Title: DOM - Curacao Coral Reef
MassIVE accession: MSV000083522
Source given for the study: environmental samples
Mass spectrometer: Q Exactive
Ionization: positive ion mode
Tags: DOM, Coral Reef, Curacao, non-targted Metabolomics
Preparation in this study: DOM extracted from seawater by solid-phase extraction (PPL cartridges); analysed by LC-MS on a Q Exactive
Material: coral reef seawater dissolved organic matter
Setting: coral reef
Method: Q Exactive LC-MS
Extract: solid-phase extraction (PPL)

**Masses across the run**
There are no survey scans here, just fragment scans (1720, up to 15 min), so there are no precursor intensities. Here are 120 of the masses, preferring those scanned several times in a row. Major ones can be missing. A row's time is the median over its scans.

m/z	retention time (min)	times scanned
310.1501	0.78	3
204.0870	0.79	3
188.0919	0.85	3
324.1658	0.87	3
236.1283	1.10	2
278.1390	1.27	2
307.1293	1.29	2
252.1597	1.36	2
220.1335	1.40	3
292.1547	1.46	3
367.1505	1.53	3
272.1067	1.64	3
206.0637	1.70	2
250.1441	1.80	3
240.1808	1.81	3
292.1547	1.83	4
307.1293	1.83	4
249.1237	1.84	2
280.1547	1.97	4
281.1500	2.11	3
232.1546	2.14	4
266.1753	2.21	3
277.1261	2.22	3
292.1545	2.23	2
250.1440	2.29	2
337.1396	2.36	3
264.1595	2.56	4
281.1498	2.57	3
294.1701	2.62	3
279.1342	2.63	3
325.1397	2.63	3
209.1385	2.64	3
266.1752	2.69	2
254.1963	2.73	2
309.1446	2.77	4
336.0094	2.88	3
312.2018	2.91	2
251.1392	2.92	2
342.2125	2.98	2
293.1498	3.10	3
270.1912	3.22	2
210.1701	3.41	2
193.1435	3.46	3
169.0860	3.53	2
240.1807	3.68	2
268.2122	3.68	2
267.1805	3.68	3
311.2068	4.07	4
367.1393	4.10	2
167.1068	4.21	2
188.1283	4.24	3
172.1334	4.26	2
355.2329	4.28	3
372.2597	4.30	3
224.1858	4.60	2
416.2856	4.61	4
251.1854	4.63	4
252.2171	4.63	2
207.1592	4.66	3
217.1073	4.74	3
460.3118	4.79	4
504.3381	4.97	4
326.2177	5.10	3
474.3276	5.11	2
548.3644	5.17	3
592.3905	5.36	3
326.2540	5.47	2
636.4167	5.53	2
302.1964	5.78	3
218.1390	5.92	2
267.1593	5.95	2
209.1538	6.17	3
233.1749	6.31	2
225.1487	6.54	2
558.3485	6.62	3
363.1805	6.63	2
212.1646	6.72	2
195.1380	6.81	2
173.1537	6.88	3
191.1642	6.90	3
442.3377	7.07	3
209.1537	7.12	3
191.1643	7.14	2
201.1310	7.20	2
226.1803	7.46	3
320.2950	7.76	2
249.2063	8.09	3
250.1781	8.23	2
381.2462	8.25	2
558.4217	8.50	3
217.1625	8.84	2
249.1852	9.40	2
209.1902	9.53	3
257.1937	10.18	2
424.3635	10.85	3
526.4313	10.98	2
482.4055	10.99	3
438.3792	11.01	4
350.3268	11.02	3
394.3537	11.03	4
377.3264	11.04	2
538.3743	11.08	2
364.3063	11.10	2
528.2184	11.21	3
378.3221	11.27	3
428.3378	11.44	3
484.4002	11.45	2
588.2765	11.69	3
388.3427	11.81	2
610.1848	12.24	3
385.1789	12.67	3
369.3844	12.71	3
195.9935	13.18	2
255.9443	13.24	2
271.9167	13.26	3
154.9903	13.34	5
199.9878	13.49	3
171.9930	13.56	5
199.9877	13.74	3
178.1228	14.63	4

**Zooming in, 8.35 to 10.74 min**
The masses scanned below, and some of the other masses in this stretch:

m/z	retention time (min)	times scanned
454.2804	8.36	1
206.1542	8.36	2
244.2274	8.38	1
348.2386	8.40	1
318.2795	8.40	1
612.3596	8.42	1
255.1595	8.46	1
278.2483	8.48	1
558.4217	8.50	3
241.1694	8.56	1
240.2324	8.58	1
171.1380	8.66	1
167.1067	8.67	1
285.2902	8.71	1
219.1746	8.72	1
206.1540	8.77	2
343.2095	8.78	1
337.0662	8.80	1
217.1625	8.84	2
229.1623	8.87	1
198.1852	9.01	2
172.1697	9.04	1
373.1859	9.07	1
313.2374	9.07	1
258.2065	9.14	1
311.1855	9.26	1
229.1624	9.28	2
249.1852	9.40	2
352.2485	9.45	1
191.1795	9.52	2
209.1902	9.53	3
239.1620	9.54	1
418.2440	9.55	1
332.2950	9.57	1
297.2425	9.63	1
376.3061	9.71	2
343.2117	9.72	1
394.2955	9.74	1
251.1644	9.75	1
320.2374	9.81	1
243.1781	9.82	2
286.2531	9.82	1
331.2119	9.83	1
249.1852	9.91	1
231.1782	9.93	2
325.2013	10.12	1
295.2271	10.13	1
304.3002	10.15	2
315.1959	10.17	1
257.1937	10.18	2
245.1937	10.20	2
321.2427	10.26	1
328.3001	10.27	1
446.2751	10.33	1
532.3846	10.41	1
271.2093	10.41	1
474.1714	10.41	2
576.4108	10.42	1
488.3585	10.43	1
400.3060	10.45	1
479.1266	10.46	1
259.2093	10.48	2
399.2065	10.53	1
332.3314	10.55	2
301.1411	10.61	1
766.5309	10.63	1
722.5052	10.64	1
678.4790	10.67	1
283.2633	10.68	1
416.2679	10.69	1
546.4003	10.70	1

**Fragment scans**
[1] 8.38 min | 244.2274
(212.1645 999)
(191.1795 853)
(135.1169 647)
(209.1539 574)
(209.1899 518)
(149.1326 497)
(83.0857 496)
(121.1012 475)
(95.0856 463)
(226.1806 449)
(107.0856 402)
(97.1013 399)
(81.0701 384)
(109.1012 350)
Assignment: Composition C14H30NO2+; not identified further. Confidence 0.97.
Peaks: 209.1899 C14H25O+ loss of H2O + NH3; 191.1795 C14H23+ loss of 2 H2O + NH3; 149.1326 C11H17+; 121.1012 C9H13+; 109.1012 C8H13+; 107.0856 C8H11+; 97.1013 C7H13+; 95.0856 C7H11+; 83.0857 C6H11+; 81.0701 C6H9+

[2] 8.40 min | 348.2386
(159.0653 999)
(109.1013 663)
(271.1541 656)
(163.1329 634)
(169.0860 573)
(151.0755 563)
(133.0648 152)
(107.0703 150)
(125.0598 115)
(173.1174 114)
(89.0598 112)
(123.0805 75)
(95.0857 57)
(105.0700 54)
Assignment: C17H34NO6+; most likely C17H30O6 as [M+NH4]+. No structure assigned. Confidence 0.79.
Peaks: 271.1541 C14H23O5+; 173.1174 C9H17O3+; 169.0860 C9H13O3+; 163.1329 C8H19O3+; 159.0653 C7H11O4+; 151.0755 C9H11O2+; 133.0648 C9H9O+; 125.0598 C7H9O2+; 123.0805 C8H11O+; 109.1013 C8H13+; 107.0703 C4H11O3+; 105.0700 C8H9+; 95.0857 C7H11+; 89.0598 C4H9O2+

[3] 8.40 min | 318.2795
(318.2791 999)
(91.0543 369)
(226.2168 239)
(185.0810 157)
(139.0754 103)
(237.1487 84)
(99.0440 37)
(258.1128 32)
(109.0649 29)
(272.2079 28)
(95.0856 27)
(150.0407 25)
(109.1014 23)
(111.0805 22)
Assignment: C21H36NO+; most likely C21H36NO as [M]+. No structure assigned. Confidence 0.81.
Possible structures for C21H36NO [M]+ (probability): CC(=O)CCCCCCCCCC[N+](C)(C)Cc1ccccc1 (in silico): 10%; something else: 90%
Peaks: 318.2791 precursor; 226.2168 C14H28NO+ loss of C7H8; 111.0805 C7H11O+; 109.1014 C8H13+; 109.0649 C7H9O+; 95.0856 C7H11+; 91.0543 C7H7+

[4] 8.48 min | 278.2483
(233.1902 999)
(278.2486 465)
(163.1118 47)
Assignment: Composition C18H32NO+; not identified further. A better scan would help confirm this. Confidence 0.96.
Peaks: 278.2486 precursor; 233.1902 C16H25O+ loss of C2H7N; 163.1118 C11H15O+

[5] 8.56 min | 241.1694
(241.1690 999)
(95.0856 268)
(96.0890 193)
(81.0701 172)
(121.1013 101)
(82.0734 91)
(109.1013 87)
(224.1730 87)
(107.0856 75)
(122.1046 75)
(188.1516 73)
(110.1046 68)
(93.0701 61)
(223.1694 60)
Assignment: Small ions: 121.1013 C9H13+, 109.1013 C8H13+, 107.0856 C8H11+, 95.0856 C7H11+, 93.0701 C7H9+, 81.0701 C6H9+.

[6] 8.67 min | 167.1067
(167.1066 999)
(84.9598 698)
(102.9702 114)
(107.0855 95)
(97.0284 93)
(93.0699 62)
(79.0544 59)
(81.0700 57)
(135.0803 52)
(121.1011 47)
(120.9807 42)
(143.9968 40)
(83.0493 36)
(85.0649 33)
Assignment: C10H15O2+; most likely C10H14O2 as [M+H]+. No structure assigned.

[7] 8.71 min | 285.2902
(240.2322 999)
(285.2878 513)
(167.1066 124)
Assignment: [M+H]+ of C17H36N2O; probably N-[3-(Dimethylamino)propyl]dodecanamide, CCCCCCCCCCCC(=O)NCCCN(C)C or a near isomer. Confidence 0.74.
Peaks: 285.2878 precursor; 240.2322 C15H30NO+ loss of C2H7N

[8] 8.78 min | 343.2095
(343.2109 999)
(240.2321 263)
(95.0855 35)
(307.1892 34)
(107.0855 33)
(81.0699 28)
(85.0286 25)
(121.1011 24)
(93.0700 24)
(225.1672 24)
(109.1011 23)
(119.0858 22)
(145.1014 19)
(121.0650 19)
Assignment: Composition C16H32NaO6+; not identified further. Another ion of the same compound would help confirm this.

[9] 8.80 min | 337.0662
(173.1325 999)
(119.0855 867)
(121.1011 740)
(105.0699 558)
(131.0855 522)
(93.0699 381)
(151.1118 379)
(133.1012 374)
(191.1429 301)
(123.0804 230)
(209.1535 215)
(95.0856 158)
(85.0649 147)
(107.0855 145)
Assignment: Small ions: 133.1012 C10H13+, 131.0855 C10H11+, 123.0804 C8H11O+, 121.1011 C9H13+, 119.0855 C9H11+, 107.0855 C8H11+, 105.0699 C8H9+, 95.0856 C7H11+, 93.0699 C7H9+, 85.0649 C5H9O+. Ranked ion formulas (unconfirmed): C14H18BrN4O+, score 0.09.

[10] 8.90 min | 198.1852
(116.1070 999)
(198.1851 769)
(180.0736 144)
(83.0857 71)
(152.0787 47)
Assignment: Tentatively N-cyclohexylhexanamide, CCCCCC(=O)NC1CCCCC1 (C12H23NO, [M+H]+). Confidence 0.59.
Possible structures for C12H23NO [M+H]+ (probability): N-cyclohexylhexanamide, CCCCCC(=O)NC1CCCCC1: 59%; something else: 41%
Peaks: 198.1851 precursor; 116.1070 C6H14NO+ loss of C6H10; 83.0857 C6H11+

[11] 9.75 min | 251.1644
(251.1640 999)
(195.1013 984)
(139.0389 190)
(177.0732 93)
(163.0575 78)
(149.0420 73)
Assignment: Tentatively 3,5-Di-Tert-Butyl-4-Hydroxybenzoic Acid, CC(C)(C)c1cc(C(=O)O)cc(C(C)(C)C)c1O (C15H22O3, [M+H]+). Confidence 0.55. Class: Benzene and substituted derivatives.
Possible structures for C15H22O3 [M+H]+ (probability): 3,5-Di-Tert-Butyl-4-Hydroxybenzoic Acid, CC(C)(C)c1cc(C(=O)O)cc(C(C)(C)C)c1O: 55%; something else: 45%
Peaks: 251.1640 precursor; 195.1013 C11H15O3+ loss of C4H8; 139.0389 C7H7O3+

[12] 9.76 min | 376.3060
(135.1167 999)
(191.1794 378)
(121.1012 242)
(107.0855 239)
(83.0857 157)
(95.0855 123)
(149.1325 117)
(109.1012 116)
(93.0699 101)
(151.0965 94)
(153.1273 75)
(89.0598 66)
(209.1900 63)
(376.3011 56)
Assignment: C20H42NO5+; most likely C20H38O5 as [M+NH4]+. No structure assigned. Confidence 0.89.
Peaks: 191.1794 C14H23+; 153.1273 C10H17O+; 151.0965 C6H15O4+; 149.1325 C11H17+; 135.1167 C10H15+; 121.1012 C9H13+; 109.1012 C8H13+; 107.0855 C8H11+; 95.0855 C7H11+; 93.0699 C7H9+; 83.0857 C6H11+

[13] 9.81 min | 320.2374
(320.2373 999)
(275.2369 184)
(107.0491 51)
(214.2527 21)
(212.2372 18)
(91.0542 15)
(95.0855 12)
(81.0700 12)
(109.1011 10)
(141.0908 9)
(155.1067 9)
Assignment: Small ions: 109.1011 C8H13+, 107.0491 C7H7O+, 95.0855 C7H11+, 91.0542 C7H7+, 81.0700 C6H9+.

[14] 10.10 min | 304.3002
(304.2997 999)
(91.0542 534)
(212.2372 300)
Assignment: [M]+ of C21H38N: Benzododecinium, CCCCCCCCCCCC[N+](C)(C)Cc1ccccc1, or an isomer much like it. Confidence 0.97.
Peaks: 304.2997 precursor; 212.2372 C14H30N+ loss of C7H8; 91.0542 C7H7+

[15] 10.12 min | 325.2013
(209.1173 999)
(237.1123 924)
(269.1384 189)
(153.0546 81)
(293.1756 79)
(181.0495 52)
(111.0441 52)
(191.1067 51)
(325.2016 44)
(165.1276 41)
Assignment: C18H29O5+; most likely C18H28O5 as [M+H]+. No structure assigned. Confidence 0.84.
Peaks: 325.2016 precursor; 293.1756 C17H25O4+ loss of CH4O; 269.1384 C14H21O5+ loss of C4H8; 237.1123 C13H17O4+ loss of C5H12O; 209.1173 C12H17O3+; 191.1067 C12H15O2+; 181.0495 C9H9O4+; 165.1276 C11H17O+; 153.0546 C8H9O3+; 111.0441 C6H7O2+

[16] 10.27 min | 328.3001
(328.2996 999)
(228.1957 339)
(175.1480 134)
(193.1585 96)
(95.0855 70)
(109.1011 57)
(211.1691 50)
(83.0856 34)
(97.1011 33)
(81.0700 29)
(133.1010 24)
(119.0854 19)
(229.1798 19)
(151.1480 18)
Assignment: Small ions: 151.1480 C11H19+, 133.1010 C10H13+, 119.0854 C9H11+, 109.1011 C8H13+, 97.1011 C7H13+, 95.0855 C7H11+, 83.0856 C6H11+, 81.0700 C6H9+.

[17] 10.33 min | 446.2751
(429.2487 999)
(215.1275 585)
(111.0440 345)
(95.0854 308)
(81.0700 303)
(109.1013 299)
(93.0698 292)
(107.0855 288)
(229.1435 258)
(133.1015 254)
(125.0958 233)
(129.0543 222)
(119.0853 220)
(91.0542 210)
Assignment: Composition C22H40NO8+; not identified further. A better scan would help confirm this. Confidence 0.98.
Peaks: 429.2487 C22H37O8+ loss of NH3; 229.1435 C12H21O4+; 215.1275 C11H19O4+; 133.1015 C10H13+; 129.0543 C6H9O3+; 125.0958 C8H13O+; 119.0853 C9H11+; 111.0440 C6H7O2+; 109.1013 C8H13+; 107.0855 C8H11+; 95.0854 C7H11+; 93.0698 C7H9+; 91.0542 C7H7+; 81.0700 C6H9+

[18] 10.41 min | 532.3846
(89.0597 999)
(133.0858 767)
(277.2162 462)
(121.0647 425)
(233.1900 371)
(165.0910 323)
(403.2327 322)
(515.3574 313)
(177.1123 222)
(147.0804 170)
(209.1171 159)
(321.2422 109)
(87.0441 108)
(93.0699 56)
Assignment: Likely CC(C)(C)CC(C)(C)c1ccc(OCCOCCOCCOCCOCCOCCOCCO)cc1 (C28H50O8, [M+NH4]+). Confidence 0.74. Class: Benzene and substituted derivatives.
Possible structures for C28H50O8 [M+NH4]+ (probability): CC(C)(C)CC(C)(C)c1ccc(OCCOCCOCCOCCOCCOCCOCCO)cc1: 74%; something else: 26%
Peaks: 515.3574 C28H51O8+ loss of NH3; 403.2327 C20H35O8+ (*c1ccc(OCCOCCOCCOCCOCCOCCOCCO)cc1); 277.2162 C18H29O2+ (*CCOCCOc1ccc(C(C)(C)CC(C)(C)C)cc1); 233.1900 C16H25O+ (*CCOc1ccc(C(C)(C)CC(C)(C)C)cc1); 209.1171 C12H17O3+; 165.0910 C10H13O2+; 147.0804 C10H11O+; 121.0647 C8H9O+; 93.0699 C7H9+; 87.0441 C4H7O2+

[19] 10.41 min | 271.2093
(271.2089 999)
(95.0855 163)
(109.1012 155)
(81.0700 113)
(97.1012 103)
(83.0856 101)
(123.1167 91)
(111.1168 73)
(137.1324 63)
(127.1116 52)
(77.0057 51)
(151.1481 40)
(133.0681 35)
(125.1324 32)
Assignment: C16H31OS+; most likely C16H30OS as [M+H]+. No structure assigned. Confidence 0.87.
Peaks: 271.2089 precursor; 151.1481 C11H19+; 137.1324 C10H17+; 133.0681 C6H13OS+; 127.1116 C8H15O+; 125.1324 C9H17+; 123.1167 C9H15+; 111.1168 C8H15+; 109.1012 C8H13+; 97.1012 C7H13+; 95.0855 C7H11+; 83.0856 C6H11+; 81.0700 C6H9+; 77.0057 C2H5OS+

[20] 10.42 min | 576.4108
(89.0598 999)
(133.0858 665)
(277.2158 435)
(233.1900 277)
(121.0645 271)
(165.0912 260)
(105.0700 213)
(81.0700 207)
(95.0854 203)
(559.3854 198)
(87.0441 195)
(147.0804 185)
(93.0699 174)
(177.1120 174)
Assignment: Tentatively CCCCCCCCc1ccc(OCCOCCOCCOCCOCCOCCOCCOCCO)cc1 or a related isomer (C30H54O9, [M+NH4]+). Confidence 0.51. Class: Benzene and substituted derivatives.
Peaks: 559.3854 C30H55O9+ loss of NH3; 277.2158 C18H29O2+; 233.1900 C16H25O+; 177.1120 C8H17O4+; 165.0912 C10H13O2+; 147.0804 C10H11O+; 133.0858 C6H13O3+; 121.0645 C8H9O+; 105.0700 C8H9+; 95.0854 C7H11+; 93.0699 C7H9+; 89.0598 C4H9O2+; 87.0441 C4H7O2+; 81.0700 C6H9+

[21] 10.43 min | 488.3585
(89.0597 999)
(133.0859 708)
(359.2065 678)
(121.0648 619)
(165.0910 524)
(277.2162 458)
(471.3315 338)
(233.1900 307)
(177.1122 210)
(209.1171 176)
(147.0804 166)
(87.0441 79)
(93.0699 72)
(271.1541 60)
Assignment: Likely CC(C)(C)CC(C)(C)c1ccc(OCCOCCOCCOCCOCCOCCO)cc1 (C26H46O7, [M+NH4]+). Confidence 0.78.
Possible structures for C26H46O7 [M+NH4]+ (probability): CC(C)(C)CC(C)(C)c1ccc(OCCOCCOCCOCCOCCOCCO)cc1: 78%; something else: 22%
Peaks: 471.3315 C26H47O7+ loss of NH3; 359.2065 C18H31O7+ (*c1ccc(OCCOCCOCCOCCOCCOCCO)cc1); 271.1541 C14H23O5+; 233.1900 C16H25O+ (*CCOc1ccc(C(C)(C)CC(C)(C)C)cc1); 209.1171 C12H17O3+; 165.0910 C10H13O2+; 147.0804 C10H11O+; 121.0648 C8H9O+; 93.0699 C7H9+; 87.0441 C4H7O2+

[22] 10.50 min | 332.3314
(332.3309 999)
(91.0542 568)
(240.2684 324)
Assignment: Tentatively Benzyl-dimethyl-tetradecylammonium, CCCCCCCCCCCCCC[N+](C)(C)Cc1ccccc1 or a related isomer (C23H42N, [M]+). Confidence 0.60.
Peaks: 332.3309 precursor; 240.2684 C16H34N+ loss of C7H8; 91.0542 C7H7+

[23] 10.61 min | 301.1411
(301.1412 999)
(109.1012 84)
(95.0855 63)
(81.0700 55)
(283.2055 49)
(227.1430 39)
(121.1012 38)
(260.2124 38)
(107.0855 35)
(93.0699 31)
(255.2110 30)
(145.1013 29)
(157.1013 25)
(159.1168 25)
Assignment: Best ion formula, uncertain: C16H22NaO4+. Confidence 0.61.
Peaks: 301.1412 precursor; 227.1430 C16H19O+; 159.1168 C12H15+; 157.1013 C12H13+; 145.1013 C11H13+; 121.1012 C9H13+; 109.1012 C8H13+; 107.0855 C8H11+; 95.0855 C7H11+; 93.0699 C7H9+; 81.0700 C6H9+

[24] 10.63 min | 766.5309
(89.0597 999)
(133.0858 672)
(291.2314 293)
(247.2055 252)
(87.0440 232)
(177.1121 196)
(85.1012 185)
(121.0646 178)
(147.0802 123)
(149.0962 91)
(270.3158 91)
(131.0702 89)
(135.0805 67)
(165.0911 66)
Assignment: Tentatively CCCCCCCCCc1ccc(OCCOCCOCCOCCOCCOCCOCCOCCOCCOCCOCCOCCO)cc1 or a related isomer (C39H72O13, [M+NH4]+). Confidence 0.52.
Possible structures for C39H72O13 [M+NH4]+ (probability): CCCCCCCCCc1ccc(OCCOCCOCCOCCOCCOCCOCCOCCOCCOCCOCCOCCO)cc1: 33%; CCCCCCC(C)(C)c1ccc(OCCOCCOCCOCCOCCOCCOCCOCCOCCOCCOCCOCCO)cc1: 4%; something else: 63%
Peaks: 291.2314 C19H31O2+; 270.3158 C18H40N+; 247.2055 C17H27O+; 177.1121 C8H17O4+; 165.0911 C10H13O2+; 149.0962 C10H13O+; 147.0802 C10H11O+; 135.0805 C9H11O+; 133.0858 C6H13O3+; 131.0702 C6H11O3+; 121.0646 C8H9O+; 89.0597 C4H9O2+; 87.0440 C4H7O2+; 85.1012 C6H13+

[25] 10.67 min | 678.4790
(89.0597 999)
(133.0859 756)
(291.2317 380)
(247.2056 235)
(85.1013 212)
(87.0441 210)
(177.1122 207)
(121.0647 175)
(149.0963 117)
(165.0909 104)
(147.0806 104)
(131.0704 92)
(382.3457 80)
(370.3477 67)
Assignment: Tentatively CCCCCCCCCc1ccc(OCCOCCOCCOCCOCCOCCOCCOCCOCCOCCO)cc1 or a related isomer (C35H64O11, [M+NH4]+). Confidence 0.52. Class: Phenol ethers.
Possible structures for C35H64O11 [M+NH4]+ (probability): CCCCCCCCCc1ccc(OCCOCCOCCOCCOCCOCCOCCOCCOCCOCCO)cc1: 18%; CCCCCCC(C)(C)c1ccc(OCCOCCOCCOCCOCCOCCOCCOCCOCCOCCO)cc1: 14%; CC(C)CC(C)CC(C)c1ccc(OCCOCCOCCOCCOCCOCCOCCOCCOCCOCCO)cc1: 6%; something else: 62%
Peaks: 370.3477 C26H44N+; 291.2317 C19H31O2+; 247.2056 C17H27O+; 177.1122 C8H17O4+; 165.0909 C10H13O2+; 149.0963 C10H13O+; 147.0806 C10H11O+; 133.0859 C6H13O3+; 131.0704 C6H11O3+; 121.0647 C8H9O+; 89.0597 C4H9O2+; 87.0441 C4H7O2+; 85.1013 C6H13+

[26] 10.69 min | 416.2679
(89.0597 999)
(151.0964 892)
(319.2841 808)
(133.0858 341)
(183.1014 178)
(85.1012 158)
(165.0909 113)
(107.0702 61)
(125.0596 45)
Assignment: Tentatively 2-[2-(2-dodecoxyethoxy)ethoxy]ethyl hydrogen sulfate, CCCCCCCCCCCCOCCOCCOCCOS(=O)(=O)O or a related isomer (C18H38O7S, [M+NH4]+). Confidence 0.69.
Peaks: 319.2841 C18H39O4+ loss of H3NO3S; 183.1014 C10H15O3+; 165.0909 C10H13O2+; 151.0964 C6H15O4+; 133.0858 C6H13O3+; 125.0596 C7H9O2+; 107.0702 C4H11O3+; 89.0597 C4H9O2+; 85.1012 C6H13+

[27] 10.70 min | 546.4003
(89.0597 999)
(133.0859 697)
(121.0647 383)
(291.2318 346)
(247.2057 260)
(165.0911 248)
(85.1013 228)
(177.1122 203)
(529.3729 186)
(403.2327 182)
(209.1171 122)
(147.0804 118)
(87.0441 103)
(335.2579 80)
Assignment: Tentatively CCCCCCCCCc1ccc(OCCOCCOCCOCCOCCOCCOCCO)cc1 or a related isomer (C29H52O8, [M+NH4]+). Confidence 0.52.
Possible structures for C29H52O8 [M+NH4]+ (probability): CCCCCCCCCc1ccc(OCCOCCOCCOCCOCCOCCOCCO)cc1: 22%; CCCCCCC(C)(C)c1ccc(OCCOCCOCCOCCOCCOCCOCCO)cc1: 18%; something else: 60%
Peaks: 529.3729 C29H53O8+ loss of NH3; 403.2327 C20H35O8+; 291.2318 C19H31O2+; 247.2057 C17H27O+; 209.1171 C12H17O3+; 165.0911 C10H13O2+; 147.0804 C10H11O+; 121.0647 C8H9O+; 87.0441 C4H7O2+; 85.1013 C6H13+

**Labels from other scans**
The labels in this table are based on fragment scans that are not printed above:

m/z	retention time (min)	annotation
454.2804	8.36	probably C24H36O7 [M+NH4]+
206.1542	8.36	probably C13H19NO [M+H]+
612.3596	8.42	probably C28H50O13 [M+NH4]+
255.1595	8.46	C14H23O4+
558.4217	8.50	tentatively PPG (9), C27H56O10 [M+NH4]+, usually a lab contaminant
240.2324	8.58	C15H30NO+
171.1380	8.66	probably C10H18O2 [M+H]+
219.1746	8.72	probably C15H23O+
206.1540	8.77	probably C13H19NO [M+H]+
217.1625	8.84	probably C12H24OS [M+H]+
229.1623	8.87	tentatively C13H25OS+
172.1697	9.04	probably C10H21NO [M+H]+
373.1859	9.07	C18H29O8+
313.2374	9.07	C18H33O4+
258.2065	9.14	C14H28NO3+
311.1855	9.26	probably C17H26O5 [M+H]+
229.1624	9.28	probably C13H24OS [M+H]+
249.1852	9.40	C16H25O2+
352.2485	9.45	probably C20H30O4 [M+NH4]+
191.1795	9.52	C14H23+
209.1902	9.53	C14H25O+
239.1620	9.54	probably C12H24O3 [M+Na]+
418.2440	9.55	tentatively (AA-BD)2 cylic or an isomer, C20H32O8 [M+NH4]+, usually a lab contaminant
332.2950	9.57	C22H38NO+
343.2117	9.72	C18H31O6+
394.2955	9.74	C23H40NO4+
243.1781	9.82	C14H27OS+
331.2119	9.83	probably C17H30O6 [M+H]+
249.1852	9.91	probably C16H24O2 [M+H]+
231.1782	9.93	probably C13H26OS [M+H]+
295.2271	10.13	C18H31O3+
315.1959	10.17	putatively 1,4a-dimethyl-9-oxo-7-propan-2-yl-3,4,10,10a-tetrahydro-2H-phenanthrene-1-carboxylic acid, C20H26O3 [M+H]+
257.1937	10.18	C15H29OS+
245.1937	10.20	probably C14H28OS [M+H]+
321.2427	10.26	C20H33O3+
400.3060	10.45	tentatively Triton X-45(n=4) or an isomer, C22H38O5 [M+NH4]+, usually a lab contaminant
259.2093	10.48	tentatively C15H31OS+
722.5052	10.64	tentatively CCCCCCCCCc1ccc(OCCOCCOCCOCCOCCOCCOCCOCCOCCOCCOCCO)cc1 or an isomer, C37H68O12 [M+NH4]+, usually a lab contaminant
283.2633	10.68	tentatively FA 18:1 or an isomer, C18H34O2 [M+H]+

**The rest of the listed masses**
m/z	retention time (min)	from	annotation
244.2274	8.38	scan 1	C14H30NO2+
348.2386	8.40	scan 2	probably C17H30O6 [M+NH4]+
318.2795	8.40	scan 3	probably C21H36NO [M]+
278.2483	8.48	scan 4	probably C18H32NO+
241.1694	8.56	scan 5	unassigned
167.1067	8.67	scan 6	probably C10H14O2 [M+H]+
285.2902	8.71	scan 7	likely N-[3-(Dimethylamino)propyl]dodecanamide or an isomer, C17H36N2O [M+H]+, usually a lab contaminant
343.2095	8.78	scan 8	probably C16H32NaO6+
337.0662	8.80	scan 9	unassigned
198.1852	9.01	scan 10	tentatively N-cyclohexylhexanamide, C12H23NO [M+H]+
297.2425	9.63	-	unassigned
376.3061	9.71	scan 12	probably C20H38O5 [M+NH4]+
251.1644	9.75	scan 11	tentatively 3,5-Di-Tert-Butyl-4-Hydroxybenzoic Acid, C15H22O3 [M+H]+, usually a lab contaminant
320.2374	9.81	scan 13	unassigned
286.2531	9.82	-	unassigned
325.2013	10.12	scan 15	probably C18H28O5 [M+H]+
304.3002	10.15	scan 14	Benzododecinium or an isomer, C21H38N [M]+, usually a lab contaminant
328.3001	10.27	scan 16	unassigned
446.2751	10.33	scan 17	probably C22H40NO8+
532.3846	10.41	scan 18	likely CC(C)(C)CC(C)(C)c1ccc(OCCOCCOCCOCCOCCOCCOCCO)cc1, C28H50O8 [M+NH4]+, usually a lab contaminant
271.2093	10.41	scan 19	probably C16H30OS [M+H]+
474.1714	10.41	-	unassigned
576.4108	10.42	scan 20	tentatively CCCCCCCCc1ccc(OCCOCCOCCOCCOCCOCCOCCOCCO)cc1 or an isomer, C30H54O9 [M+NH4]+, usually a lab contaminant
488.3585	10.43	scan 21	likely CC(C)(C)CC(C)(C)c1ccc(OCCOCCOCCOCCOCCOCCO)cc1, C26H46O7 [M+NH4]+, usually a lab contaminant
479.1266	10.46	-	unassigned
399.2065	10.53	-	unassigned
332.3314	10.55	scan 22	tentatively Benzyl-dimethyl-tetradecylammonium or an isomer, C23H42N [M]+, usually a lab contaminant
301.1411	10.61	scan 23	tentatively C16H22NaO4+
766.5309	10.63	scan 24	tentatively CCCCCCCCCc1ccc(OCCOCCOCCOCCOCCOCCOCCOCCOCCOCCOCCOCCO)cc1 or an isomer, C39H72O13 [M+NH4]+, usually a lab contaminant
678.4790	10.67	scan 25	tentatively CCCCCCCCCc1ccc(OCCOCCOCCOCCOCCOCCOCCOCCOCCOCCO)cc1 or an isomer, C35H64O11 [M+NH4]+, usually a lab contaminant
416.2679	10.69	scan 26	tentatively 2-[2-(2-dodecoxyethoxy)ethoxy]ethyl hydrogen sulfate or an isomer, C18H38O7S [M+NH4]+, usually a lab contaminant
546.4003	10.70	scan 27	tentatively CCCCCCCCCc1ccc(OCCOCCOCCOCCOCCOCCOCCO)cc1 or an isomer, C29H52O8 [M+NH4]+, usually a lab contaminant